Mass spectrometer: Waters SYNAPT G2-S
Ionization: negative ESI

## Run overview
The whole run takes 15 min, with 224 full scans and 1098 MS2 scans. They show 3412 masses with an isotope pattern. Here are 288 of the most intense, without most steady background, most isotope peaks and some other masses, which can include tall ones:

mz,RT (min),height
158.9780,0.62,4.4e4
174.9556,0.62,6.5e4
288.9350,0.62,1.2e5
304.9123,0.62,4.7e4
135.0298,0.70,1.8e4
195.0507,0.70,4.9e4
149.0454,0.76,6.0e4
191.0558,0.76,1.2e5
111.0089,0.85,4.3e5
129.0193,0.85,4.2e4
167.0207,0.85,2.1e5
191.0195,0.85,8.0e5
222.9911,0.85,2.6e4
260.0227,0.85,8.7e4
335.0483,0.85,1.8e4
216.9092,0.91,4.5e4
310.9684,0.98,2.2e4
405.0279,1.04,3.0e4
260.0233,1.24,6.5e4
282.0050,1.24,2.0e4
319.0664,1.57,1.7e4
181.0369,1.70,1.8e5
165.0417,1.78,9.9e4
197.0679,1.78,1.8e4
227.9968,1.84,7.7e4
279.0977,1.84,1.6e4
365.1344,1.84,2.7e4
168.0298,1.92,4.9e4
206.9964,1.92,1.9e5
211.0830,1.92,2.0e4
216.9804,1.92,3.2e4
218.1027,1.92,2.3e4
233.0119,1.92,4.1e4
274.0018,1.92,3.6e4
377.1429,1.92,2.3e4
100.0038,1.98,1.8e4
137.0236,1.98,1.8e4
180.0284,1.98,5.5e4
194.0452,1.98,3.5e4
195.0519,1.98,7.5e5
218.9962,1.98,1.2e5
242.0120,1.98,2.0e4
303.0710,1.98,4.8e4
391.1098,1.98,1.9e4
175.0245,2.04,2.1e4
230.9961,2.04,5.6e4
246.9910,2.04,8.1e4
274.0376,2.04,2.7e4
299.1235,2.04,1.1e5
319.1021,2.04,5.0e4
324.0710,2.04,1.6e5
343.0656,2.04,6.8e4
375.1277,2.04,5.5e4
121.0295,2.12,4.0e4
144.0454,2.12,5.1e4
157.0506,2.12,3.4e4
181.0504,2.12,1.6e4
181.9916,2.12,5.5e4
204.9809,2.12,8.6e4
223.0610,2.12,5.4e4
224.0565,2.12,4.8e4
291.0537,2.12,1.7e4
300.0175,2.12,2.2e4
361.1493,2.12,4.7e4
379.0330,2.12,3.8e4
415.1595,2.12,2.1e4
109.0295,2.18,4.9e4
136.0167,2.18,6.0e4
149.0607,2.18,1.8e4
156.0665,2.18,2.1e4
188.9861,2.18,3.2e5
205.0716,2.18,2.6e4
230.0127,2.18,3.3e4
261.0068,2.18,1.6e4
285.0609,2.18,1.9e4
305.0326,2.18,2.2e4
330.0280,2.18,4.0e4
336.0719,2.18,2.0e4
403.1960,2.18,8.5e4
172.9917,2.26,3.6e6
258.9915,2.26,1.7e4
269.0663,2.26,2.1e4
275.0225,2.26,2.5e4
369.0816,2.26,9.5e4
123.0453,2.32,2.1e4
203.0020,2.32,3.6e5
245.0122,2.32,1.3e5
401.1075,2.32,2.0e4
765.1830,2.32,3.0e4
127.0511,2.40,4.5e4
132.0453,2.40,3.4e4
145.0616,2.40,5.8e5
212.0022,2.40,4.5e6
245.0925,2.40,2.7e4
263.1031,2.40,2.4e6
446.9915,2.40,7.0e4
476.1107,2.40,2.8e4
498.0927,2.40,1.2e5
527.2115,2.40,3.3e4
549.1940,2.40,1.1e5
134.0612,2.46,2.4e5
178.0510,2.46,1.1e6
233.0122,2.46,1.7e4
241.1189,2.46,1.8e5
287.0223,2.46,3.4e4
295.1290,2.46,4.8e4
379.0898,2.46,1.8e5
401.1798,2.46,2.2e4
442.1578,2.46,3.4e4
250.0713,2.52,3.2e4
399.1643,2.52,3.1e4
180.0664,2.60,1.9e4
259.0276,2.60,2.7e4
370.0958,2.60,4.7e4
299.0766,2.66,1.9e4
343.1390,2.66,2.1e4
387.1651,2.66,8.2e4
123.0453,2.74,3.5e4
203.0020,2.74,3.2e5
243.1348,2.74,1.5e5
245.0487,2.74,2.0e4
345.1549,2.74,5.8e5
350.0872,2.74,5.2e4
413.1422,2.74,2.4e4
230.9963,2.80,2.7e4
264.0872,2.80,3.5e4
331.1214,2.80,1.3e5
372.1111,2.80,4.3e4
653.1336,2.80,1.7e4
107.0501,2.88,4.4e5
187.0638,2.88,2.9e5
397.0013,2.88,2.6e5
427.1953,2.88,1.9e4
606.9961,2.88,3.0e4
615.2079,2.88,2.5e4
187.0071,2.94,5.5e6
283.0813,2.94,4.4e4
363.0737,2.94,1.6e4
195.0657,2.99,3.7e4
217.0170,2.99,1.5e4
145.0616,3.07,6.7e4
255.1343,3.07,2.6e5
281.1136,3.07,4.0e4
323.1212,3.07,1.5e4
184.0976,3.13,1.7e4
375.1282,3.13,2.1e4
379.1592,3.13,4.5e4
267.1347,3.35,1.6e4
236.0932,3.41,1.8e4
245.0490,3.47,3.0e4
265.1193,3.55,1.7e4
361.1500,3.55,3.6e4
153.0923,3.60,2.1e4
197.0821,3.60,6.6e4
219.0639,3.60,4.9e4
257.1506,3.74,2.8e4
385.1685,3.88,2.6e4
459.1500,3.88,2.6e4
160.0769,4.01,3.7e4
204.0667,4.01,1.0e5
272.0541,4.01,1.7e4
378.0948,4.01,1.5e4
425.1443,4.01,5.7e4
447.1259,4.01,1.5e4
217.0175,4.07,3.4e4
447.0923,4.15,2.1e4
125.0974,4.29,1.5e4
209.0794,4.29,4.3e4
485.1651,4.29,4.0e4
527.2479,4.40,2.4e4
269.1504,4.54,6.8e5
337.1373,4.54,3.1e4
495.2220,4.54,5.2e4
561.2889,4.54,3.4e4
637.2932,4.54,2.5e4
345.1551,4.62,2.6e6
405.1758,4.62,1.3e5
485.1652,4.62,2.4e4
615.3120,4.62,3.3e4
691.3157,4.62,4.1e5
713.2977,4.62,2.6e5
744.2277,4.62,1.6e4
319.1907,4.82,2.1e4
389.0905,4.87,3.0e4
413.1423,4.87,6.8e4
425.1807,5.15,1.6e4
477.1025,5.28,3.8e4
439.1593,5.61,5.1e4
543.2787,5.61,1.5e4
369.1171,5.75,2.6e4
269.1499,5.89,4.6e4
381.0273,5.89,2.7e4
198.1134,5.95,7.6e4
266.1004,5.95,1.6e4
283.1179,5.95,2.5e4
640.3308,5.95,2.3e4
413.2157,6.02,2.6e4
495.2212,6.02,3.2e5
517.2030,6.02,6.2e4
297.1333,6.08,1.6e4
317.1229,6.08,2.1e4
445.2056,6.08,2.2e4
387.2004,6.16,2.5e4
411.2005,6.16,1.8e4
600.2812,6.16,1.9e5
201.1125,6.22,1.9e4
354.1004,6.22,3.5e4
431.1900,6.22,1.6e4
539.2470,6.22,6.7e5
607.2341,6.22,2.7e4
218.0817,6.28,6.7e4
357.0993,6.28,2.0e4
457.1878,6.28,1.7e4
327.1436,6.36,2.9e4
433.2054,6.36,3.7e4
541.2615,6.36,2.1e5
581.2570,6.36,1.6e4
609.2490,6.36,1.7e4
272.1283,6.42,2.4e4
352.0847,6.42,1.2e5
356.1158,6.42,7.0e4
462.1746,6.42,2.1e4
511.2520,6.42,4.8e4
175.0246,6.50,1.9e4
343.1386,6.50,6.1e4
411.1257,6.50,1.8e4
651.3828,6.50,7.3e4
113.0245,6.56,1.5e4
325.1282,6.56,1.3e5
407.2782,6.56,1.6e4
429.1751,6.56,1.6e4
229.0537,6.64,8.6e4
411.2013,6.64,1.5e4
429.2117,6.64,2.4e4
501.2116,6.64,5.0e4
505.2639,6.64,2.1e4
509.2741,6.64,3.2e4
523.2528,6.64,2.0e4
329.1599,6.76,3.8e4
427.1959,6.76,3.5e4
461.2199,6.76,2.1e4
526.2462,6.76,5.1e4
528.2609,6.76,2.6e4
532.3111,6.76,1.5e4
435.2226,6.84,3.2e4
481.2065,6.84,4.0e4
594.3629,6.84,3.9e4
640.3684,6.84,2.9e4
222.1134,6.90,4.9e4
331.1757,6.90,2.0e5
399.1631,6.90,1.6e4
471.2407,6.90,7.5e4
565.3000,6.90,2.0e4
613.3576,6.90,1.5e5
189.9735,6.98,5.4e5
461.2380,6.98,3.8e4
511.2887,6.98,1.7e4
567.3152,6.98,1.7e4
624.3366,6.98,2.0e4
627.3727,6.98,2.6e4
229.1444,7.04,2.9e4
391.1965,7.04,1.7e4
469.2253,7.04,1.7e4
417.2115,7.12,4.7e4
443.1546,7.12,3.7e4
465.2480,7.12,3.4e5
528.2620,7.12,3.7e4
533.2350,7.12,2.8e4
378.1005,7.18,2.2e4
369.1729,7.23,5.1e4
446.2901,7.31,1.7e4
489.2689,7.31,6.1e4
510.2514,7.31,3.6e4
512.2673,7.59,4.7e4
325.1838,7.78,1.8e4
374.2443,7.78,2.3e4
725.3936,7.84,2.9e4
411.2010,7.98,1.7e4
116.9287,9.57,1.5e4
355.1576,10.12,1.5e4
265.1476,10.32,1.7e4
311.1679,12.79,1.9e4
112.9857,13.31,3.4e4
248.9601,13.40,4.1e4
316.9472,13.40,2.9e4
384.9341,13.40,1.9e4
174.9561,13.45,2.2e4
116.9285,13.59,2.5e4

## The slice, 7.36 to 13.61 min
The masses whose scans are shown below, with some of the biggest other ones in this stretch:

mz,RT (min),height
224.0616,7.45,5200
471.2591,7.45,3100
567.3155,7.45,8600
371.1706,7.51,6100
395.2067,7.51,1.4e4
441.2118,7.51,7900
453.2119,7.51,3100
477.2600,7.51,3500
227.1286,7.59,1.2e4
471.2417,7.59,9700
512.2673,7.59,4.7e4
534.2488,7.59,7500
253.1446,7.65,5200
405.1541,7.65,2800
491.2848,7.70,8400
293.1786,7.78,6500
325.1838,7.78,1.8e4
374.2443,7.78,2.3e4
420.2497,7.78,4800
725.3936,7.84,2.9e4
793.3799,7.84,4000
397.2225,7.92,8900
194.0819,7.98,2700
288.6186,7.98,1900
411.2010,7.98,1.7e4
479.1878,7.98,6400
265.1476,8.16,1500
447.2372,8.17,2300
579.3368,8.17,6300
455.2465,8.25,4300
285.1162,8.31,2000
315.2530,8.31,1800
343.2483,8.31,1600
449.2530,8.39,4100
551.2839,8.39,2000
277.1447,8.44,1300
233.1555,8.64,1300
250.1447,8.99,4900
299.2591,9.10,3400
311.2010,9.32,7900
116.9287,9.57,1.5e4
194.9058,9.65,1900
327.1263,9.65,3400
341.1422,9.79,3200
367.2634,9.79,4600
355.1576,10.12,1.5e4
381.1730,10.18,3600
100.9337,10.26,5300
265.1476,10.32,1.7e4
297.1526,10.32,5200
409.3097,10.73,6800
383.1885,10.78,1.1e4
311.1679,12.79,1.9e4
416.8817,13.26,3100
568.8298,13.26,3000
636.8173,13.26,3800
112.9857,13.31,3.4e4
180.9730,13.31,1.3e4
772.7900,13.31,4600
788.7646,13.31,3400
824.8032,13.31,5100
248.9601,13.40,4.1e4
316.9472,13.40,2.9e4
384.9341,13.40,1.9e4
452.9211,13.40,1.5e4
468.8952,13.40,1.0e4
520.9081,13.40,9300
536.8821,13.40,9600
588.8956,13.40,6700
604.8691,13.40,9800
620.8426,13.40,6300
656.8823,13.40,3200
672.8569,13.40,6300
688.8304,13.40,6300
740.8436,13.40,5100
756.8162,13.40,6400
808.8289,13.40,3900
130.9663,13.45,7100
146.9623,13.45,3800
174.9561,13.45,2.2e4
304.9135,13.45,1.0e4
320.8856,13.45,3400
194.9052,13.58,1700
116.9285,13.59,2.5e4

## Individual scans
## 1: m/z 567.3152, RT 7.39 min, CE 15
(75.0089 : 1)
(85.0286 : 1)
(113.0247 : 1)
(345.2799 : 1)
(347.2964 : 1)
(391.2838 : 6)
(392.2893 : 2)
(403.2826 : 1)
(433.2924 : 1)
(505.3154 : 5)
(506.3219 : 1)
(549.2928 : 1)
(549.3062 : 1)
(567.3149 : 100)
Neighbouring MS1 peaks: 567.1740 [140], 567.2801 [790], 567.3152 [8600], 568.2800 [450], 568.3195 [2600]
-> Tentative composition C30H47O10-.
Peak formulas, by exact mass:
75.0089 = C2H3O3-
85.0286 = C4H5O2-
113.0247 = C5H5O3-
345.2799 = C23H37O2-
347.2964 = C23H39O2-
391.2838 = C24H39O4-
403.2826 = C25H39O4-
505.3154 = C29H45O7-
549.3062 = C30H45O9-
567.3149 = precursor

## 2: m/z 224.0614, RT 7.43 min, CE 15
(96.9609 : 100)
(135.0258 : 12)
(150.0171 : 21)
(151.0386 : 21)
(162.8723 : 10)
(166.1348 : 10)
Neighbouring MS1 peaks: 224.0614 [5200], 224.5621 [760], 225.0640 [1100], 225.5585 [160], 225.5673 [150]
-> Likely multiply charged ion. Another ion of the same compound would help confirm this.

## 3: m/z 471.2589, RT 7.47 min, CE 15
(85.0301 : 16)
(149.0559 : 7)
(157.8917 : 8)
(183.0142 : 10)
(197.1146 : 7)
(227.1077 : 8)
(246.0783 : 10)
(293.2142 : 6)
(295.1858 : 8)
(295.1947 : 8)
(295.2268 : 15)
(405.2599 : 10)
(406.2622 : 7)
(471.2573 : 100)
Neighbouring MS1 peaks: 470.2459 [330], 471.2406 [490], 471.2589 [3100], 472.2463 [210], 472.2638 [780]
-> The ion is C24H39O9-. Another ion of the same compound would help confirm this.

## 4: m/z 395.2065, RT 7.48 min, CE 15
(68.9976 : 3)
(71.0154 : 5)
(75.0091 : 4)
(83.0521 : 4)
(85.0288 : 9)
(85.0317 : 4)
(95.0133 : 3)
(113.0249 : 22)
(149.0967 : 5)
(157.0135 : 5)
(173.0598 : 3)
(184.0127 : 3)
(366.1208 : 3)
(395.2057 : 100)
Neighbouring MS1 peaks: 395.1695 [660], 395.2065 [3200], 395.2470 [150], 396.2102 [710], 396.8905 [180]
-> Tentative composition C21H31O7-.
Peak formulas, by exact mass:
68.9976 = C3HO2-
75.0091 = C2H3O3-
85.0288 = C4H5O2-
95.0133 = C5H3O2-
113.0249 = C5H5O3-
149.0967 = C10H13O-
157.0135 = C6H5O5-
173.0598 = C11H9O2-
395.2057 = precursor

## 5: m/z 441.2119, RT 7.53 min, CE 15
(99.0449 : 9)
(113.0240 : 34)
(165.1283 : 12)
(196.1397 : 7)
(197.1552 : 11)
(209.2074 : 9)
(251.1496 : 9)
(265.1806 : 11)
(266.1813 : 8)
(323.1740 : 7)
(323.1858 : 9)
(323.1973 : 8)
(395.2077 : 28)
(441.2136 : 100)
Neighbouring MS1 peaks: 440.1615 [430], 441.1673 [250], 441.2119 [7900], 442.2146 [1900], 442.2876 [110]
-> Tentative composition C22H33O9-.
Peak formulas, by exact mass:
99.0449 = C5H7O2-
113.0240 = C5H5O3-
165.1283 = C11H17O-
197.1552 = C12H21O2-
251.1496 = C11H23O6-
265.1806 = C16H25O3-
323.1740 = C14H27O8-
323.1858 = C18H27O5-
395.2077 = C21H31O7-
441.2136 = precursor

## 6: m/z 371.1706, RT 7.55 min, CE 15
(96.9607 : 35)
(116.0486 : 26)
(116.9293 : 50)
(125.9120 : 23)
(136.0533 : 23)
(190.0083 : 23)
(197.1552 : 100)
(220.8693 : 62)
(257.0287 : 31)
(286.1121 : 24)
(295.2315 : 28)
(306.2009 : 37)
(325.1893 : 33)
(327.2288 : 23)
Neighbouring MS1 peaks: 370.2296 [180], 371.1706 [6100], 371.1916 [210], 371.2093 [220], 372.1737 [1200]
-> Tentative composition C19H29O5S-. The selected precursor is its M+2 isotope peak.

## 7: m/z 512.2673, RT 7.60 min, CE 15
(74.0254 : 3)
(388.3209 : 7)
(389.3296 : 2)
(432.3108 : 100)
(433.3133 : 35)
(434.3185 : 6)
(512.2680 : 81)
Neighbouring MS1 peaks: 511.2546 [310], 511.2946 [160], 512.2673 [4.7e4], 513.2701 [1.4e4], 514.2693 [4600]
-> [M-H]- of C26H43NO7S: Sulfoglycolithocholic acid, CC(CCC(=O)NCC(=O)O)C1CCC2C3CCC4CC(OS(=O)(=O)O)CCC4(C)C3CCC12C. Likely class: Steroids and steroid derivatives.
Structure candidates for C26H43NO7S [M-H]-, most likely first:
Sulfoglycolithocholic acid, CC(CCC(=O)NCC(=O)O)C1CCC2C3CCC4CC(OS(=O)(=O)O)CCC4(C)C3CCC12C (91%)
something else (9%)
Peak formulas, by exact mass:
388.3209 = C25H42NO2-
432.3108 = C26H42NO4-
512.2680 = precursor

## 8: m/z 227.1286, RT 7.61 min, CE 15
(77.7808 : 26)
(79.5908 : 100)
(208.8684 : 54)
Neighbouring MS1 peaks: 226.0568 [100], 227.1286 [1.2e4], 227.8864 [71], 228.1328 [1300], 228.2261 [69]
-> Tentative composition C12H19O4-. A better scan would help confirm this. Much of the strong signal is not assigned to this ion.

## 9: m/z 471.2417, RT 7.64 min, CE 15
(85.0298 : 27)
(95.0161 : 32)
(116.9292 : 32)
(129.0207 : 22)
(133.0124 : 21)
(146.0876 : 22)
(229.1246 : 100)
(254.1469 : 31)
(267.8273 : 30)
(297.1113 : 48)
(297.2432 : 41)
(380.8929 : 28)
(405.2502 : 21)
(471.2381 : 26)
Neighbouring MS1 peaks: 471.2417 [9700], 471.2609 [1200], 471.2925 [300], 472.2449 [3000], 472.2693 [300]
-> Tentative composition C24H39O7S-. A better scan would help confirm this.

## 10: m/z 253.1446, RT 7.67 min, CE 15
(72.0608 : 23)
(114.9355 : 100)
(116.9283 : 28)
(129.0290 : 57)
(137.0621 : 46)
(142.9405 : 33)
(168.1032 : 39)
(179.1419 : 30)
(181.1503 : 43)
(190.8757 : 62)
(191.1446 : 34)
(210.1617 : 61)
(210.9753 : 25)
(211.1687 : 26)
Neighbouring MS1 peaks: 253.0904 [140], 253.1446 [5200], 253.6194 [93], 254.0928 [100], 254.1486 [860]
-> The ion is C14H21O4-. A better scan would help confirm this. Much of the strong signal is not assigned to this ion.

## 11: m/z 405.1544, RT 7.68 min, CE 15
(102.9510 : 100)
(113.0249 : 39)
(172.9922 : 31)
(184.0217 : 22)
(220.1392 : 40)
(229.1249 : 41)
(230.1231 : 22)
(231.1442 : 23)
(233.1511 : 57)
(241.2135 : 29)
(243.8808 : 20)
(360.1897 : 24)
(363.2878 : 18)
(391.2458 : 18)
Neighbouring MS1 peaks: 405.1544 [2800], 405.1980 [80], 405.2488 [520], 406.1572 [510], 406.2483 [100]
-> Losses from the precursor: C6H8O6 to 229.1249.

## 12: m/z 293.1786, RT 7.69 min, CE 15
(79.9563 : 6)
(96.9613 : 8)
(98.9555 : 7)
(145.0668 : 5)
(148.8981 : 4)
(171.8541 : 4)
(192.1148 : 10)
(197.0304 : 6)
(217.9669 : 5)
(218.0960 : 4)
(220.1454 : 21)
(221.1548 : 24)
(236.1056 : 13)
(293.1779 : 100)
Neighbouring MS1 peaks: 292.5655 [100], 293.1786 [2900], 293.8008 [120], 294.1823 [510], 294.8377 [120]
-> C14H29O4S-; most likely C14H30O4S as [M-H]-. No structure assigned.

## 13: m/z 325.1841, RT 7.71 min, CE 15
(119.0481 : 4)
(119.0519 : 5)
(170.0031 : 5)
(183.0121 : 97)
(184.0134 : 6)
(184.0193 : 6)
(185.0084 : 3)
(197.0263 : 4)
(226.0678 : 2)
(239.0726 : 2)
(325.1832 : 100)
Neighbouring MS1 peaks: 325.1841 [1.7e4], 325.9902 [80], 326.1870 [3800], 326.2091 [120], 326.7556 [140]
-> [M-H]- of C18H30O3S; a weak lead is 4-dodecan-6-ylbenzenesulfonic acid, CCCCCCC(CCCCC)c1ccc(S(=O)(=O)O)cc1 or something close to it. Likely class: Benzene and substituted derivatives.
Peak formulas, by exact mass:
183.0121 = C8H7O3S-
197.0263 = C9H9O3S-
325.1832 = precursor

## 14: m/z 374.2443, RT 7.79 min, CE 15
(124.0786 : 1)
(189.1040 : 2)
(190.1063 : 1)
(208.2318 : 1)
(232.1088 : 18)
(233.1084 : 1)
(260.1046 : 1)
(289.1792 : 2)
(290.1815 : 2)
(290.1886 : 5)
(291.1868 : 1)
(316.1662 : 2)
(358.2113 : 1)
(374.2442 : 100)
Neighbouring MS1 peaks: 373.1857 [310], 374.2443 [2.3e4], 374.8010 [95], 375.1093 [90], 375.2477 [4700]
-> Tentatively CC(C)(C)C(=O)Nc1cc(NC(=O)C(C)(C)C)cc(NC(=O)C(C)(C)C)c1 (C21H33N3O3, [M-H]-). Likely class: Benzene and substituted derivatives. A better scan would help confirm this.
Structure candidates for C21H33N3O3 [M-H]-, most likely first:
CC(C)(C)C(=O)Nc1cc(NC(=O)C(C)(C)C)cc(NC(=O)C(C)(C)C)c1 (59%)
CC(C)(C)C(=O)Nc1ccc(NC(=O)C(C)(C)C)c(NC(=O)C(C)(C)C)c1 (3%)
something else (38%)
Peak formulas, by exact mass:
189.1040 = C11H13N2O-
232.1088 = C12H14N3O2-
260.1046 = C13H14N3O3-
290.1886 = C16H24N3O2-
291.1868 = C20H23N2-
316.1662 = C17H22N3O3-
358.2113 = C20H28N3O3-
374.2442 = precursor

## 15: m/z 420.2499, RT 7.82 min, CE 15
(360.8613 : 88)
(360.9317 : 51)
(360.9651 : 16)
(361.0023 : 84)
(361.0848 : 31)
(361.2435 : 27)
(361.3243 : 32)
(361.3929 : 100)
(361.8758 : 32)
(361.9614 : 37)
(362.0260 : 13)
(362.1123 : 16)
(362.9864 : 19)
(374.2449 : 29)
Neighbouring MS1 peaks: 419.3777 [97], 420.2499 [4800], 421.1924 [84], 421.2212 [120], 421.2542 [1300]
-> Comes out with scan 14, and the two masses fit one molecule, C21H33N3O3, as [M-H]- there and [M+HCOO]- here. The ion is then C22H34N3O5-.

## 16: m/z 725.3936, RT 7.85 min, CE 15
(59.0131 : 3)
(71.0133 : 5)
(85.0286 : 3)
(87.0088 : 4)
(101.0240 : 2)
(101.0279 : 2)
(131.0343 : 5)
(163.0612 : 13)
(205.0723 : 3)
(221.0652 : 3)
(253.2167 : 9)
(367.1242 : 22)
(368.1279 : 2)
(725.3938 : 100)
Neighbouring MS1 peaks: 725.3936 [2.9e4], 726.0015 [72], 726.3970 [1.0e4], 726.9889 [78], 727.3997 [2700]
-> Unknown.

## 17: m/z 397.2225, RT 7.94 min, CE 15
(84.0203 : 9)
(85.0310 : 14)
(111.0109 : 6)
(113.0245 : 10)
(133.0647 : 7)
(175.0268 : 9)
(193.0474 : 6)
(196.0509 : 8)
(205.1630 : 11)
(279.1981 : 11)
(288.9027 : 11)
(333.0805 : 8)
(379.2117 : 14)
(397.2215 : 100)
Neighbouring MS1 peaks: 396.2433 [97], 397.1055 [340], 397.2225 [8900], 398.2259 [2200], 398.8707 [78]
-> Tentative composition C21H33O7-.

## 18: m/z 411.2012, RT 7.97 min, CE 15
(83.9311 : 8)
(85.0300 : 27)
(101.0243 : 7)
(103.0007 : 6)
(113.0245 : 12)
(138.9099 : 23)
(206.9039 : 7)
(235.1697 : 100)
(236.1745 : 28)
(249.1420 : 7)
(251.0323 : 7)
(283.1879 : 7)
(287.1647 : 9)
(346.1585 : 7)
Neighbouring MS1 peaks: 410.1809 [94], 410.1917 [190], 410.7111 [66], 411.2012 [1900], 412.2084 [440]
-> C21H31O8-; most likely C21H32O8 as [M-H]-. No structure assigned.
Structure candidates for C21H32O8 [M-H]-, most likely first:
O=C(O)C1OC(Oc2ccc(CCCCCCCCCO)cc2)C(O)C(O)C1O (6%)
CC(O)CCCCCCCc1ccc(OC2OC(C(=O)O)C(O)C(O)C2O)cc1 (4%)
something else (90%)
Peak formulas, by exact mass:
85.0300 = C4H5O2-
101.0243 = C4H5O3-
113.0245 = C5H5O3-
235.1697 = C15H23O2-
287.1647 = C18H23O3-

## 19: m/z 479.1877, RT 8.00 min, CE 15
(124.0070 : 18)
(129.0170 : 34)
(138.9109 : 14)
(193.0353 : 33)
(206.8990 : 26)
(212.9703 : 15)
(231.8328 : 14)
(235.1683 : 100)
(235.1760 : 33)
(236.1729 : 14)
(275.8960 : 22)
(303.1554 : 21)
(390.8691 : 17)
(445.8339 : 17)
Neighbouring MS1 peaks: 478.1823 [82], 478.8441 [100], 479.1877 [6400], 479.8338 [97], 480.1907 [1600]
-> Appears at about the same time as scan 18, and together they fit one molecule, C21H32O8, as [M-H]- there and [M-H+HCOONa]- here. From this scan alone: Losses from the precursor: C6H8O6 to 303.1554.

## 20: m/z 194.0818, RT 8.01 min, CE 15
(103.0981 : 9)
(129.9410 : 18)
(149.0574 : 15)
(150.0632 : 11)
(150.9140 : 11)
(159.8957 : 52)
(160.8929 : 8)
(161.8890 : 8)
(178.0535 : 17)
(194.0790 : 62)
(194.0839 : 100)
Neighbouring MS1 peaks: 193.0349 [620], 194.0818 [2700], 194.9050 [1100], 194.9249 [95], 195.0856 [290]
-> The ion is C10H12NO3-. A better scan would help confirm this.

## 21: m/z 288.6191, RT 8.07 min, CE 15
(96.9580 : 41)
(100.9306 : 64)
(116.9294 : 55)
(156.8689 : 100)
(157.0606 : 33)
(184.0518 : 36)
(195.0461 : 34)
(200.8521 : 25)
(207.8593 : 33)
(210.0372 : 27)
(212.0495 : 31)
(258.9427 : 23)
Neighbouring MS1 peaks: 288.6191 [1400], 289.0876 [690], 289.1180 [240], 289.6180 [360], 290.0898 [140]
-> Likely multiply charged ion. Another ion of the same compound would help confirm this. The spectrum may be mixed.

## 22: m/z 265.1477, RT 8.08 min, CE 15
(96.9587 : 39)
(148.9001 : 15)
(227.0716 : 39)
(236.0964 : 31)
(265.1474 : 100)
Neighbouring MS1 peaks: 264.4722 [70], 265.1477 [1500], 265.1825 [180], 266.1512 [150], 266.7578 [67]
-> Tentative composition C12H25O4S-. A better scan would help confirm this.

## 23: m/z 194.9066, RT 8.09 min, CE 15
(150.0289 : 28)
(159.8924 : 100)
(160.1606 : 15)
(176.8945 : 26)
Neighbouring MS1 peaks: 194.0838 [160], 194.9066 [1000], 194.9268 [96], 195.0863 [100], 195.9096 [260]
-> Likely inorganic or metal-containing ion. A better scan would help confirm this. The spectrum may be mixed.

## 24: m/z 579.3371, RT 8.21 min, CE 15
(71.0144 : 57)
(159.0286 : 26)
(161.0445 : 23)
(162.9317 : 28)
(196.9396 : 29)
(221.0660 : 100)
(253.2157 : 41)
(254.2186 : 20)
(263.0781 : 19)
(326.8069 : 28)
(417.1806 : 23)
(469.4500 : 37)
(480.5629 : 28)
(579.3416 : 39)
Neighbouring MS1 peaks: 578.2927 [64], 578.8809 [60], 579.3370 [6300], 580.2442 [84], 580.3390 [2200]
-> No confident match or formula.

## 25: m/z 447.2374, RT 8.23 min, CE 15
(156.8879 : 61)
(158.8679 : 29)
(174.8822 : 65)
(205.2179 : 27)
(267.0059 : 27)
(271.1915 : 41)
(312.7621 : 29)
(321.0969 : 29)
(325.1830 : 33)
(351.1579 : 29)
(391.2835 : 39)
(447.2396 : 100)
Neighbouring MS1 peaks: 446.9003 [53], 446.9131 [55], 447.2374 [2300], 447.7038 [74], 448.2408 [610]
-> Tentative composition C25H35O7-. A better scan would help confirm this. Much of the strong signal is not assigned to this ion.

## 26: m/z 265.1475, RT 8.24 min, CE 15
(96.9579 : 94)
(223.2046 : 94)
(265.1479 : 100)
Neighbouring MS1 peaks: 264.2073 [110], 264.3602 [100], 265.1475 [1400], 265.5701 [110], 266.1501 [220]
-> The ion is C12H25O4S-. A better scan would help confirm this. Much of the strong signal is not assigned to this ion.

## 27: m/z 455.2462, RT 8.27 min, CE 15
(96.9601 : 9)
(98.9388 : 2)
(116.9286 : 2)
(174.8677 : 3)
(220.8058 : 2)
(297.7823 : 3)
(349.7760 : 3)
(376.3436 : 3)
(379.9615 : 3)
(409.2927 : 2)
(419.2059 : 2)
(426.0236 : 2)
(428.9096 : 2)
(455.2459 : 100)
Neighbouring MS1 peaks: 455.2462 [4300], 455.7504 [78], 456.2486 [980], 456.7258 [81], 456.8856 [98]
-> Tentative composition C24H39O6S-.

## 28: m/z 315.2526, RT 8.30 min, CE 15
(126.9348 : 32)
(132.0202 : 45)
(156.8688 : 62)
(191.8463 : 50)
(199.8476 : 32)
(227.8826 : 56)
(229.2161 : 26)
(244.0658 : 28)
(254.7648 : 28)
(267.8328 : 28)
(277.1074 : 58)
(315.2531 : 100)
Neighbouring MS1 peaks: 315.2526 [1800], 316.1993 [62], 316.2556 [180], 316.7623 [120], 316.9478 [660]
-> The ion is C18H35O4-. A better scan would help confirm this. Much of the strong signal is not assigned to this ion.

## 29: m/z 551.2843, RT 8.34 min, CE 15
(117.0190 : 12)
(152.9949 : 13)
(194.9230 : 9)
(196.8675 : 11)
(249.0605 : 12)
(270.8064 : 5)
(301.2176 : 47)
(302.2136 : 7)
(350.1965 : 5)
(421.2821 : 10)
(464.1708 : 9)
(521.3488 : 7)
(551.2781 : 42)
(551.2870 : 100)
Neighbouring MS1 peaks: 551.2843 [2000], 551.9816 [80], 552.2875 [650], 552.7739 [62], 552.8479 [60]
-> Tentative composition C27H42F3O8-. Another ion of the same compound would help confirm this.
Peak formulas, by exact mass:
117.0190 = C4H5O4-
421.2821 = C21H41O8-
551.2781 = precursor
551.2870 = precursor

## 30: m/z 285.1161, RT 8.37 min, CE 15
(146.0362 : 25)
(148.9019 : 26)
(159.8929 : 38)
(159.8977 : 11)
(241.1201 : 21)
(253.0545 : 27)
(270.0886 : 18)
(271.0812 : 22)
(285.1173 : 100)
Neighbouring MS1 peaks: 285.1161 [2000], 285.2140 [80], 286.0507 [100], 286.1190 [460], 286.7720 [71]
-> The ion is C14H21O4S-. A better scan would help confirm this. Much of the strong signal is not assigned to this ion.

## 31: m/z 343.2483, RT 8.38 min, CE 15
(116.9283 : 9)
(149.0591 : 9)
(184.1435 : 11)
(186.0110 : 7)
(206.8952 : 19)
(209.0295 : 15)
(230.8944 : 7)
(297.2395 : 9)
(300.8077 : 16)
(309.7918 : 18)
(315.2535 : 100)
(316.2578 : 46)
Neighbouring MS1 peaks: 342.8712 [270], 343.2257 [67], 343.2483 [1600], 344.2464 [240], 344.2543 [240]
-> Tentative composition C19H35O5-. Much of the strong signal is not assigned to this ion.

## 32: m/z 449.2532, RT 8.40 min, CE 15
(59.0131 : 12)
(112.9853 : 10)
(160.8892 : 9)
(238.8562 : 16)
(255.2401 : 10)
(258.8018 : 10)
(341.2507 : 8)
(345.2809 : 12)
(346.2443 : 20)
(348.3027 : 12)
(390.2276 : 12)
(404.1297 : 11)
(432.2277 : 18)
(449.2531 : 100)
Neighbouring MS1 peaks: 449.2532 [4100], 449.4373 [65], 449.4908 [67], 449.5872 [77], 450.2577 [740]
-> Tentative composition C25H37O7-. A better scan would help confirm this.

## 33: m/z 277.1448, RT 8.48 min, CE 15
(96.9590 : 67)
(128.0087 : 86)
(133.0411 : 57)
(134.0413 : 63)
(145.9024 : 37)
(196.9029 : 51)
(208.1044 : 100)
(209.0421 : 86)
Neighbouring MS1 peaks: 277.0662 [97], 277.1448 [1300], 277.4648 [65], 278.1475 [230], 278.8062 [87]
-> Tentative composition C16H21O4-. A better scan would help confirm this. Much of the strong signal is not assigned to this ion.

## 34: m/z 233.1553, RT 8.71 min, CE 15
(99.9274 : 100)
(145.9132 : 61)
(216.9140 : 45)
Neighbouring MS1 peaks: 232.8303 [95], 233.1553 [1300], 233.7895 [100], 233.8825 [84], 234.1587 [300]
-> Tentative composition C15H21O2-. A better scan would help confirm this. Much of the strong signal is not assigned to this ion. The spectrum may be mixed.

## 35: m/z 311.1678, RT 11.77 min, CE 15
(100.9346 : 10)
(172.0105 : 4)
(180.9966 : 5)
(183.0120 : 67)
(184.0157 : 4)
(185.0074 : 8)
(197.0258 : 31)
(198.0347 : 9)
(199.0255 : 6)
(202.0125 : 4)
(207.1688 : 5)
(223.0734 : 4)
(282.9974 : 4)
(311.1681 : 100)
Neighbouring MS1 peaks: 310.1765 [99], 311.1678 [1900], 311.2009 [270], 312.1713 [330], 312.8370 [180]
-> C17H27O3S-; most likely C17H28O3S as [M-H]-. No structure assigned. Likely class: Benzene and substituted derivatives. A better scan would help confirm this.
Structure candidates for C17H28O3S [M-H]-, most likely first:
4-undecylbenzenesulfonic acid, CCCCCCCCCCCc1ccc(S(=O)(=O)O)cc1 (41%)
4-undecan-3-ylbenzenesulfonic acid, CCCCCCCCC(CC)c1ccc(S(=O)(=O)O)cc1 (4%)
C11-LAS, CCCCCCC(CCCC)c1ccc(S(=O)(=O)O)cc1 (3%)
something else (52%)
Peak formulas, by exact mass:
183.0120 = C8H7O3S-
311.1681 = precursor

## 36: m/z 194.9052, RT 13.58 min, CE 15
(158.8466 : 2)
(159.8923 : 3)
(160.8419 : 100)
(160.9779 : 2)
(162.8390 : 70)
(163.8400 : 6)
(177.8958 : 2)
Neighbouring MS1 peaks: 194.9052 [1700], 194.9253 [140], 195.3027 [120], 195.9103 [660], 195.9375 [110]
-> Likely inorganic or metal-containing ion.

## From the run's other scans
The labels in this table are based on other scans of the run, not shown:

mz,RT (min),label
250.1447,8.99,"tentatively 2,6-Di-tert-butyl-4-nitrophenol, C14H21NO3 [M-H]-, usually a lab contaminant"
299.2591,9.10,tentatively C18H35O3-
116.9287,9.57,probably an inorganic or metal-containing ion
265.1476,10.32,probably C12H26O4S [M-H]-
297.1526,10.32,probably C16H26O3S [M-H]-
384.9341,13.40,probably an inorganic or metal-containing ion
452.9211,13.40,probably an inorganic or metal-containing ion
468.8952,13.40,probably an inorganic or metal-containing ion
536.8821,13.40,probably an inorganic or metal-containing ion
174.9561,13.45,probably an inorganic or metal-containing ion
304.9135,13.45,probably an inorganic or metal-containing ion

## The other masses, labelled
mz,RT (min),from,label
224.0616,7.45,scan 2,probably a multiply charged ion
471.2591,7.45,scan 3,probably C24H39O9-
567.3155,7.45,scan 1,tentatively C30H47O10-
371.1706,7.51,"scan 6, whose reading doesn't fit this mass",not assigned
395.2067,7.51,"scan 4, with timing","C21H31O7-, probably an in-source fragment of the molecule that gives 441.2118 (tentatively C22H33O9-)"
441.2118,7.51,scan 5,tentatively C22H33O9-
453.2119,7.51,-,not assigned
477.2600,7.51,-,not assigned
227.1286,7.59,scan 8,tentatively C12H19O4- (the spectrum may be mixed)
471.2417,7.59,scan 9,tentatively C24H39O7S-
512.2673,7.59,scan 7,"Sulfoglycolithocholic acid, C26H43NO7S [M-H]-"
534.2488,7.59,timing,probably [M+Na-2H]- of the molecule that gives 512.2673 (Sulfoglycolithocholic acid)
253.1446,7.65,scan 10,probably C14H21O4- (the spectrum may be mixed)
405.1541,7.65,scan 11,not assigned
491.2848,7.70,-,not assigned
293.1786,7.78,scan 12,probably C14H30O4S [M-H]-
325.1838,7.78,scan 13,"tentatively 4-dodecan-6-ylbenzenesulfonic acid or an isomer, C18H30O3S [M-H]-, usually a lab contaminant"
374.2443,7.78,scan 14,"tentatively CC(C)(C)C(=O)Nc1cc(NC(=O)C(C)(C)C)cc(NC(=O)C(C)(C)C)c1, C21H33N3O3 [M-H]-, usually a lab contaminant"
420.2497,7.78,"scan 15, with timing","probably [M+HCOO]- of the molecule that gives 374.2443 (C21H33N3O3), usually a lab contaminant"
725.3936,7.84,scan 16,not assigned
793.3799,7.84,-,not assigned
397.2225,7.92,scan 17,tentatively C21H33O7-
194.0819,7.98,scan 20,probably C10H12NO3-
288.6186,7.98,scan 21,probably a multiply charged ion
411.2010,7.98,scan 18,probably C21H32O8 [M-H]-
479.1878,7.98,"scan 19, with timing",probably [M-H+HCOONa]- of the molecule that gives 411.2010 (C21H32O8)
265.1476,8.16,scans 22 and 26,tentatively C12H25O4S-
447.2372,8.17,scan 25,tentatively C25H35O7- (the spectrum may be mixed)
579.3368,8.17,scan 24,not assigned
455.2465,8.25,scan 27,tentatively C24H39O6S-
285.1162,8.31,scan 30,probably C14H21O4S- (the spectrum may be mixed)
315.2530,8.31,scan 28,probably C18H35O4- (the spectrum may be mixed)
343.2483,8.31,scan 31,tentatively C19H35O5- (the spectrum may be mixed)
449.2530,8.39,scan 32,tentatively C25H37O7-
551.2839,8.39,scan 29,tentatively C27H42F3O8-
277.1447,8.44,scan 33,tentatively C16H21O4- (the spectrum may be mixed)
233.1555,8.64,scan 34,tentatively C15H21O2- (the spectrum may be mixed)
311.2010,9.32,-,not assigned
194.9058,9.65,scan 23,probably an inorganic or metal-containing ion
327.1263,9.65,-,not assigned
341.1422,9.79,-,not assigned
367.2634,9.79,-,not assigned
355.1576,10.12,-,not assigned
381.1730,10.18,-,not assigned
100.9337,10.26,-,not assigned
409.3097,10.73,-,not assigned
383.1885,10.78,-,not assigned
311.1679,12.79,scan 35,probably C17H28O3S [M-H]-
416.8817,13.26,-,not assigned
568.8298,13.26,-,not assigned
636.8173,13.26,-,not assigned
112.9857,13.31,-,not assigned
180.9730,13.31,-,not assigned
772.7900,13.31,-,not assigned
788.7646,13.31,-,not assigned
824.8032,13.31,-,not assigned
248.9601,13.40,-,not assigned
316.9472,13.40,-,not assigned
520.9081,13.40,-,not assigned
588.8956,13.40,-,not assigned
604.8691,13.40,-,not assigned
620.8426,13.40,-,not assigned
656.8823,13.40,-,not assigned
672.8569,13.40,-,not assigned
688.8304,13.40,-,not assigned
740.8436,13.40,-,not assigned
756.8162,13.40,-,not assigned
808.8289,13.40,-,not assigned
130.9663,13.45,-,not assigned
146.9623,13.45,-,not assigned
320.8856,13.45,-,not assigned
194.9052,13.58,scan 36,probably an inorganic or metal-containing ion
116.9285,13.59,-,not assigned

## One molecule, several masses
- At 7.59 min, 2 masses probably come from one molecule, Sulfoglycolithocholic acid (C26H43NO7S): 512.2673 [M-H]- and 534.2488 [M+Na-2H]-.
- At 7.78 min, 2 masses probably come from one molecule, tentatively CC(C)(C)C(=O)Nc1cc(NC(=O)C(C)(C)C)cc(NC(=O)C(C)(C)C)c1 (C21H33N3O3), usually a lab contaminant: 374.2443 [M-H]- and 420.2497 [M+HCOO]-.
- At 7.98 min, 2 masses probably come from one molecule, C21H32O8: 411.2010 [M-H]- and 479.1878 [M-H+HCOONa]-.